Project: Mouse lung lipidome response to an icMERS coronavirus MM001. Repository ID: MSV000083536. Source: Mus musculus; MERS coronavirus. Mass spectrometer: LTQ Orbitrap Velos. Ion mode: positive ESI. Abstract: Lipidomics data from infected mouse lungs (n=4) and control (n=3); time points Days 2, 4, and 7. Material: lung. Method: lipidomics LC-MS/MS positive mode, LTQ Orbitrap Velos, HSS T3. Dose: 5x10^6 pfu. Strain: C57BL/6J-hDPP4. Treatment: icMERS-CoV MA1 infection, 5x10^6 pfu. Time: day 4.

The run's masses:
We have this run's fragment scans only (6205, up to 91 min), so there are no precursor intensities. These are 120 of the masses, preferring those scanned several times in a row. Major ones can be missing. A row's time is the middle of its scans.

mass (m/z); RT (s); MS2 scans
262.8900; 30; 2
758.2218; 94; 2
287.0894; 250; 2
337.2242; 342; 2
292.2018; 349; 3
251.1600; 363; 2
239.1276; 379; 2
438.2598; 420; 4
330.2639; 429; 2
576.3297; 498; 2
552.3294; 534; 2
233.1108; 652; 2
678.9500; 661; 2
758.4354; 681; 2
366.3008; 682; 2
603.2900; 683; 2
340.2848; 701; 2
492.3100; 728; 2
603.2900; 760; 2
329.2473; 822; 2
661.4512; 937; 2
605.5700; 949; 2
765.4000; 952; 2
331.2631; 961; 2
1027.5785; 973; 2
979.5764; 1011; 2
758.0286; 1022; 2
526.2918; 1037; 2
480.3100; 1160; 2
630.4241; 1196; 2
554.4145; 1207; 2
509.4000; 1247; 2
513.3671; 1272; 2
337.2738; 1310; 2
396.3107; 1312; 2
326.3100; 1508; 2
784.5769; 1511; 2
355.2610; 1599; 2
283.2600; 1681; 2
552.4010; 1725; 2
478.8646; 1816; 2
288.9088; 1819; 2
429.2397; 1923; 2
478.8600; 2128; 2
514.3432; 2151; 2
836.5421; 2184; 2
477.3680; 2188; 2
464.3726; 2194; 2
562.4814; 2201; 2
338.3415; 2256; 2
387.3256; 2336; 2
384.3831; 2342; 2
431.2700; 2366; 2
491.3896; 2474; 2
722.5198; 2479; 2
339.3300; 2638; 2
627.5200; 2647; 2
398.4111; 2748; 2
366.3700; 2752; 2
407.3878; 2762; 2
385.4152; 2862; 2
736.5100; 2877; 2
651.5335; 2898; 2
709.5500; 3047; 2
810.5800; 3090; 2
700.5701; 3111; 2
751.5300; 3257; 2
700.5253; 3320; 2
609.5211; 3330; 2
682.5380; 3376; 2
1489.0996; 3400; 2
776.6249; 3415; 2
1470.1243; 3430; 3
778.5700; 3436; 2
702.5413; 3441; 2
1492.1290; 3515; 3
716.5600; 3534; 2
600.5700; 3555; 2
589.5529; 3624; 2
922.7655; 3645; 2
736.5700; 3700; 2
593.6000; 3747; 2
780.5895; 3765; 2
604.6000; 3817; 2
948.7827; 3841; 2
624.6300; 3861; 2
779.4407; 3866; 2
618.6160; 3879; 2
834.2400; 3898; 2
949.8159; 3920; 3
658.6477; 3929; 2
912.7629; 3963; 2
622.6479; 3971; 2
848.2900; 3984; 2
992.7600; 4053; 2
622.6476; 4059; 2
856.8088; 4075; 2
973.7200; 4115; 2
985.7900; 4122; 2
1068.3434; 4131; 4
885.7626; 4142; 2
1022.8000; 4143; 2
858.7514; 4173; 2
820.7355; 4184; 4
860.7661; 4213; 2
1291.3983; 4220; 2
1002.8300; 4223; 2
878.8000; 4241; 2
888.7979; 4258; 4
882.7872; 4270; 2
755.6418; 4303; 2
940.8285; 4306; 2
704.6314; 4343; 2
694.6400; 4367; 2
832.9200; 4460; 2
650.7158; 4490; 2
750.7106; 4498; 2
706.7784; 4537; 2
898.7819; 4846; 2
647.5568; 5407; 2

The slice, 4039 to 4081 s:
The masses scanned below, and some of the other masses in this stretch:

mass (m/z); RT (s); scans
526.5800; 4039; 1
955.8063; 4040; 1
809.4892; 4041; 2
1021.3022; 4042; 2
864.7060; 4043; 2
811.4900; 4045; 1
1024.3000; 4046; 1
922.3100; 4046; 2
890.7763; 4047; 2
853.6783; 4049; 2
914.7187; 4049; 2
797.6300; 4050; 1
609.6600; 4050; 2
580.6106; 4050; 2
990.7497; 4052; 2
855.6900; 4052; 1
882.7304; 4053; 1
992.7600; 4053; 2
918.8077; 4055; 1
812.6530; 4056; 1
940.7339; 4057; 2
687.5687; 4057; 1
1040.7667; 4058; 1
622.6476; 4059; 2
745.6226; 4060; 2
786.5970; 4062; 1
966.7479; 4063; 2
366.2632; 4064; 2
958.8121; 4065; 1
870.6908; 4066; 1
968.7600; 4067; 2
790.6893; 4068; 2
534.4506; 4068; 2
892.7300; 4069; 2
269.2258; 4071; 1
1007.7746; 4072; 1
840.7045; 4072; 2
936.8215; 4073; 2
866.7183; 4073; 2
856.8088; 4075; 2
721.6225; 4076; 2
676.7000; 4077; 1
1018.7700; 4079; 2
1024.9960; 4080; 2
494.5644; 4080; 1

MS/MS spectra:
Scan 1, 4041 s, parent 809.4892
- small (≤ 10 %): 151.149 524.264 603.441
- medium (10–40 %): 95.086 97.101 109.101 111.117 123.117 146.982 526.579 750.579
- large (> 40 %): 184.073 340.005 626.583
Low-mass fragments fit 151.149 C11H19+, 123.117 C9H15+, 111.117 C8H15+, 109.101 C8H13+, 97.101 C7H13+, 95.086 C7H11+.

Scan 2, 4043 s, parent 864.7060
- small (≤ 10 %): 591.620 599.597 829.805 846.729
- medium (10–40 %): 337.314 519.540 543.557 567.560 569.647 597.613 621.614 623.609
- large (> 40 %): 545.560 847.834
Ion formula probably C55H94NO6+.

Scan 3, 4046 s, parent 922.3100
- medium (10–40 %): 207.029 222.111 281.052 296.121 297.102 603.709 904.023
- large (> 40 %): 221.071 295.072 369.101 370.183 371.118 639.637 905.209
Likely siloxane background ion. This scan alone may not settle the call. Estimated probability 0.93.

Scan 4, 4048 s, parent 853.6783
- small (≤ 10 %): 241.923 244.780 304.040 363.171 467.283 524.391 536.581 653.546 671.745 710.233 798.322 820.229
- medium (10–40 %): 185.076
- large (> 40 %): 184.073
Ion formula probably C49H94N2O7P+.
Peaks: 184.073 = C5H15NO4P+

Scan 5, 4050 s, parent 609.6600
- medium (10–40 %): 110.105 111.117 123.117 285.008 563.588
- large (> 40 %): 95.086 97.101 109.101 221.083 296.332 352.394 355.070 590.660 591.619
Low-mass fragments fit 123.117 C9H15+, 111.117 C8H15+, 109.101 C8H13+, 97.101 C7H13+, 95.086 C7H11+.

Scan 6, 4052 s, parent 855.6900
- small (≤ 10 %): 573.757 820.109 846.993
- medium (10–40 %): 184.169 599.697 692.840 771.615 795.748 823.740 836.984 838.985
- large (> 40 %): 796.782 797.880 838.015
Ion formula probably C49H94N2O7P+. What was isolated is the M+2 isotope of that ion.

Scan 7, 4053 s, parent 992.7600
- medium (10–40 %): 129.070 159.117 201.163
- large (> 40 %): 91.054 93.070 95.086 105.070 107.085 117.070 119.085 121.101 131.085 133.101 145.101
Ion formula probably C65H100NO6+.

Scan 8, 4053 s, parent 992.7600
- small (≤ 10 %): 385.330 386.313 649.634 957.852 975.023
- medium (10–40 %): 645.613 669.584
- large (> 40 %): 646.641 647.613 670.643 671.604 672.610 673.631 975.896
Ion formula probably C65H100NO6+. What was isolated is the M+2 isotope of that ion. Estimated probability 0.88.

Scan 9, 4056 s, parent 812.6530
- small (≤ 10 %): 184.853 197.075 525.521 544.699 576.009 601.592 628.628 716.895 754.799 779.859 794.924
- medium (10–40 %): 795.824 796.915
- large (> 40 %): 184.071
Precursor ion composition C47H91NO7P+; no structure assigned.

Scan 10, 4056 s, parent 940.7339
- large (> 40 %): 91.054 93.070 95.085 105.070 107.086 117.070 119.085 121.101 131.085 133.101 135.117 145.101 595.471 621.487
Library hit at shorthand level: TG 58:12 | C61H94O6 | [M+NH4]+. Sum composition; the individual chains are not resolved. Compound class: triacylglycerol.
Peaks: 621.487 = C41H65O4+; 595.471 = C39H63O4+; 145.101 = C11H13+; 135.117 = C10H15+; 133.101 = C10H13+; 131.085 = C10H11+; 121.101 = C9H13+; 119.085 = C9H11+; 117.070 = C9H9+; 107.086 = C8H11+; 105.070 = C8H9+; 95.085 = C7H11+; 93.070 = C7H9+; 91.054 = C7H7+

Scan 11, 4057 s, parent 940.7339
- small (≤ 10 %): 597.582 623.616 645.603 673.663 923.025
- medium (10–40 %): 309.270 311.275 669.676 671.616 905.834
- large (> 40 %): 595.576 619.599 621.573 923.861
Ion formula probably C61H98NO6+.

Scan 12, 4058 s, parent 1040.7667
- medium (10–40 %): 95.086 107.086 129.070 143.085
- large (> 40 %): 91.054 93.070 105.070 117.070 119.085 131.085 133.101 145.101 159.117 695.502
Ion formula probably C69H102NO6+.
Peaks: 695.502 = C47H67O4+; 159.117 = C12H15+; 145.101 = C11H13+; 143.085 = C11H11+; 133.101 = C10H13+; 131.085 = C10H11+; 129.070 = C10H9+; 119.085 = C9H11+; 117.070 = C9H9+; 107.086 = C8H11+; 105.070 = C8H9+; 95.086 = C7H11+; 93.070 = C7H9+; 91.054 = C7H7+

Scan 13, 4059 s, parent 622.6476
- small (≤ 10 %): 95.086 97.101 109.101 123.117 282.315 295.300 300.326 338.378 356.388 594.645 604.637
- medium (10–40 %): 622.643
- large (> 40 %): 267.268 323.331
Ion formula probably C41H84NO2+. Estimated probability 0.86.
Peaks: 622.643 = C41H84NO2+ (precursor); 604.637 = C41H82NO+ (loss of H2O); 356.388 = C23H50NO+; 323.331 = C22H43O+; 300.326 = C19H42NO+; 295.300 = C20H39O+; 267.268 = C18H35O+

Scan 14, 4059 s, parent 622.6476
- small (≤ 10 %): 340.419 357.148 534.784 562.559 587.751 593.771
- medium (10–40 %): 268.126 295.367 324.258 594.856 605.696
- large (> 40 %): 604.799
Ion formula probably C41H84NO2+. This scan alone may not settle the call.

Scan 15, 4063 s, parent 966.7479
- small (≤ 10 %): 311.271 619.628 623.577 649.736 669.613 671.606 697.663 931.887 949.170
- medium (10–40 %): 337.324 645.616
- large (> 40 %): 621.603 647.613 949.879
Ion formula C63H100NO6+; adduct and structure open. Estimated probability 0.98. Likely class: Glycerolipids. This scan alone may not settle the call.
Peaks: 669.613 = C45H81O3+; 647.613 = C46H79O+; 645.616 = C43H81O3+; 623.577 = C43H75O2+

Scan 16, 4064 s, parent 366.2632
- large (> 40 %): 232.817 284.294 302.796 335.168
Ion formula probably C21H36NO4+.

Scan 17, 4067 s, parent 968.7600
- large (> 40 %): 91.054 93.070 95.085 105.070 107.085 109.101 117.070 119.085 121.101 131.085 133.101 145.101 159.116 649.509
Ion formula probably C63H100NO6+. What was isolated is the M+2 isotope of that ion. Estimated probability 0.85.

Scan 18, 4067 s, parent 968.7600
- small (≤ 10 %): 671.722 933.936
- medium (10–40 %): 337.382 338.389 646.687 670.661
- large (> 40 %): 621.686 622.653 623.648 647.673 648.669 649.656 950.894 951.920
Ion formula C63H100NO6+; adduct and structure open. What was isolated is the M+2 isotope of that ion. Estimated probability 0.91.

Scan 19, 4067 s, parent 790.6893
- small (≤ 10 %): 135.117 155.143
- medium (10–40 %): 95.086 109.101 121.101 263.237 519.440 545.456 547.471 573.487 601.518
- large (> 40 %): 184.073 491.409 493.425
[M+NH4]+ of TG 46:3, C49H88O6 (rule-based lipid annotation).
Peaks: 601.518 = C39H69O4+; 573.487 = C37H65O4+; 547.471 = C35H63O4+; 545.456 = C35H61O4+; 519.440 = C33H59O4+; 493.425 = C31H57O4+; 491.409 = C31H55O4+; 263.237 = C18H31O+; 155.143 = C10H19O+; 135.117 = C10H15+; 121.101 = C9H13+; 109.101 = C8H13+; 95.086 = C7H11+

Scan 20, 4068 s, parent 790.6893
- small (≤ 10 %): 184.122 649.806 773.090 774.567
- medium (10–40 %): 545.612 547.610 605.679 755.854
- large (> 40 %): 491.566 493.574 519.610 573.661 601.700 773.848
Ion formula C49H92NO6+; adduct and structure open. This scan alone may not settle the call.

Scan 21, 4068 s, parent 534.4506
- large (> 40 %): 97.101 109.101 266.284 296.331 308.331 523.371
Ion formula probably C33H60NO4+. Estimated probability 0.75.
Peaks: 308.331 = C21H42N+; 296.331 = C20H42N+; 266.284 = C18H36N+; 109.101 = C8H13+; 97.101 = C7H13+

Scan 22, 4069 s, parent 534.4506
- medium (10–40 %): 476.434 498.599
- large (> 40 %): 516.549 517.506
Ion formula probably C33H60NO4+. This scan alone may not settle the call.

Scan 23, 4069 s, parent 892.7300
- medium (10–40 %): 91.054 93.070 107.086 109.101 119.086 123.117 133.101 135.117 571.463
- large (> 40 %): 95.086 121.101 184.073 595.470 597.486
Level 4: C57H98NO6+.
Peaks: 597.486 = C39H65O4+; 595.470 = C39H63O4+; 571.463 = C36H61NO4+•; 135.117 = C10H15+; 133.101 = C10H13+; 123.117 = C9H15+; 121.101 = C9H13+; 119.086 = C9H11+; 109.101 = C8H13+; 107.086 = C8H11+; 95.086 = C7H11+; 93.070 = C7H9+; 91.054 = C7H7+

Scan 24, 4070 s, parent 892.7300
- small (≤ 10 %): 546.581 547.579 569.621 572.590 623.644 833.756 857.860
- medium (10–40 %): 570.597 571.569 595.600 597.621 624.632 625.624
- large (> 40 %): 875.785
Ion formula C57H98NO6+; adduct and structure open. Estimated probability 0.98. Likely class: Glycerolipids. This scan alone may not settle the call.
Peaks: 625.624 = C44H81O+; 624.632 = C40H82NO3+; 623.644 = C45H83+; 595.600 = C39H79O3+; 570.597 = C40H76N+; 547.579 = C38H75O+

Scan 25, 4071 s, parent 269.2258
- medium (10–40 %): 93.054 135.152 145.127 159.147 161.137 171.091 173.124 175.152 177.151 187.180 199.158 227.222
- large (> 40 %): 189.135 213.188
No annotation.

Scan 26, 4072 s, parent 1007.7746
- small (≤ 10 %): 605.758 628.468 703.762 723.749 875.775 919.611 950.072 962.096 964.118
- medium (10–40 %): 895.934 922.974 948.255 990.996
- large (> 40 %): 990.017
Ion formula probably C65H103N2O6+. This ion alone may not settle the call.

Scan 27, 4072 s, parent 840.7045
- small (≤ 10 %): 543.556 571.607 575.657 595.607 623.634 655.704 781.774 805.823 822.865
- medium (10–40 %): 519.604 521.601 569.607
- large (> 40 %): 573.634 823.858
Ion formula probably C53H94NO6+.

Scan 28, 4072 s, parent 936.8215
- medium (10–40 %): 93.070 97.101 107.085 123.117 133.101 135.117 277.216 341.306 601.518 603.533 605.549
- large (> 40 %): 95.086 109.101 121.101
Ion formula probably C57H110NO8+.
Peaks: 605.549 = C39H73O4+; 603.533 = C39H71O4+; 341.306 = C21H41O3+; 277.216 = C18H29O2+; 135.117 = C10H15+; 133.101 = C10H13+; 123.117 = C9H15+; 121.101 = C9H13+; 109.101 = C8H13+; 107.085 = C8H11+; 97.101 = C7H13+; 95.086 = C7H11+; 93.070 = C7H9+

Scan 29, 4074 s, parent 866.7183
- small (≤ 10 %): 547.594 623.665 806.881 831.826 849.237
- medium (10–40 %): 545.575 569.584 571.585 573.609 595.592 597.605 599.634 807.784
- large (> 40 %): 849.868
Ion formula C55H96NO6+; adduct and structure open. This scan alone may not settle the call.

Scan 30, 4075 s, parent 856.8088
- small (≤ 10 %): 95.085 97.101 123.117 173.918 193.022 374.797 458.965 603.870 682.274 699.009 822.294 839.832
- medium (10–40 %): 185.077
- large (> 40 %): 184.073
Low-mass fragments fit 123.117 C9H15+, 95.085 C7H11+.

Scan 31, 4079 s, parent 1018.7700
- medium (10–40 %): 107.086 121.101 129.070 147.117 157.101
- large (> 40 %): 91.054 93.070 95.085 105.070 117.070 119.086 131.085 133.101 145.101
Low-mass fragments fit 157.101 C12H13+, 147.117 C11H15+, 145.101 C11H13+, 133.101 C10H13+, 131.085 C10H11+, 129.070 C10H9+, 121.101 C9H13+, 119.086 C9H11+, 117.070 C9H9+, 107.086 C8H11+, 105.070 C8H9+, 95.085 C7H11+, 93.070 C7H9+, 91.054 C7H7+.

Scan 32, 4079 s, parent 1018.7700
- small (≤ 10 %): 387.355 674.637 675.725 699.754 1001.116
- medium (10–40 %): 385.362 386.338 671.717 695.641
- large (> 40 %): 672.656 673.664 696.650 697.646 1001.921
Ion formula probably C67H102NO6+. What was isolated is the M+2 isotope of that ion. Estimated probability 0.72.

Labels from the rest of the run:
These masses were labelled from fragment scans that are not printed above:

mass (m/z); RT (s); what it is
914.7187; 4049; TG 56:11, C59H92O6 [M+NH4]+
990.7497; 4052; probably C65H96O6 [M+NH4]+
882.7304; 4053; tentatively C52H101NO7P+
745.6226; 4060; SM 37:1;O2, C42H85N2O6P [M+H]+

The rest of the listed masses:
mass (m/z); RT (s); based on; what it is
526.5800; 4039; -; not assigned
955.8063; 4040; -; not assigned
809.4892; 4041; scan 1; not assigned
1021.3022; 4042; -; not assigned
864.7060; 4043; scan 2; tentatively C55H94NO6+
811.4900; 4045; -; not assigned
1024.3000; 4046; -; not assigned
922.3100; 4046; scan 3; probably a siloxane background ion
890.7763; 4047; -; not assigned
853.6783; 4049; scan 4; tentatively C49H94N2O7P+
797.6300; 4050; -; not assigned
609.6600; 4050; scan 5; not assigned
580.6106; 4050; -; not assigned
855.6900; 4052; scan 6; perhaps an isotope peak of C49H94N2O7P+
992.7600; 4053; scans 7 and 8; perhaps an isotope peak of C65H100NO6+
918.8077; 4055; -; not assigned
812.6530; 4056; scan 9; C47H91NO7P+
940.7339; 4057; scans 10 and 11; putatively TG 58:12, C61H94O6 [M+NH4]+
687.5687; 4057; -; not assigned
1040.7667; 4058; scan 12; tentatively C69H102NO6+
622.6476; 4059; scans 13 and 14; tentatively C41H84NO2+
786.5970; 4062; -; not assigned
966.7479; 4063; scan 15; probably C63H100NO6+
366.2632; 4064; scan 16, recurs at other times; tentatively C21H36NO4+ (perhaps background, or a peak's tail)
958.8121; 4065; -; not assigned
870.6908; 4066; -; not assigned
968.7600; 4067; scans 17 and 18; perhaps an isotope peak of C63H100NO6+
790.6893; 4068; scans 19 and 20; TG 46:3, C49H88O6 [M+NH4]+
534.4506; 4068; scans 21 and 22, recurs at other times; tentatively C33H60NO4+ (perhaps background, or a peak's tail)
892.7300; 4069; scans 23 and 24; C57H98NO6+
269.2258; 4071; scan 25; not assigned
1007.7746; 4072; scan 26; tentatively C65H103N2O6+
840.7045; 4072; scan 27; tentatively C53H94NO6+
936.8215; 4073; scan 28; tentatively C57H110NO8+
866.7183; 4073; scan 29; probably C55H96NO6+
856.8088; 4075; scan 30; not assigned
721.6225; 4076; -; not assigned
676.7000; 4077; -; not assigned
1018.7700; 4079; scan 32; perhaps an isotope peak of C67H102NO6+
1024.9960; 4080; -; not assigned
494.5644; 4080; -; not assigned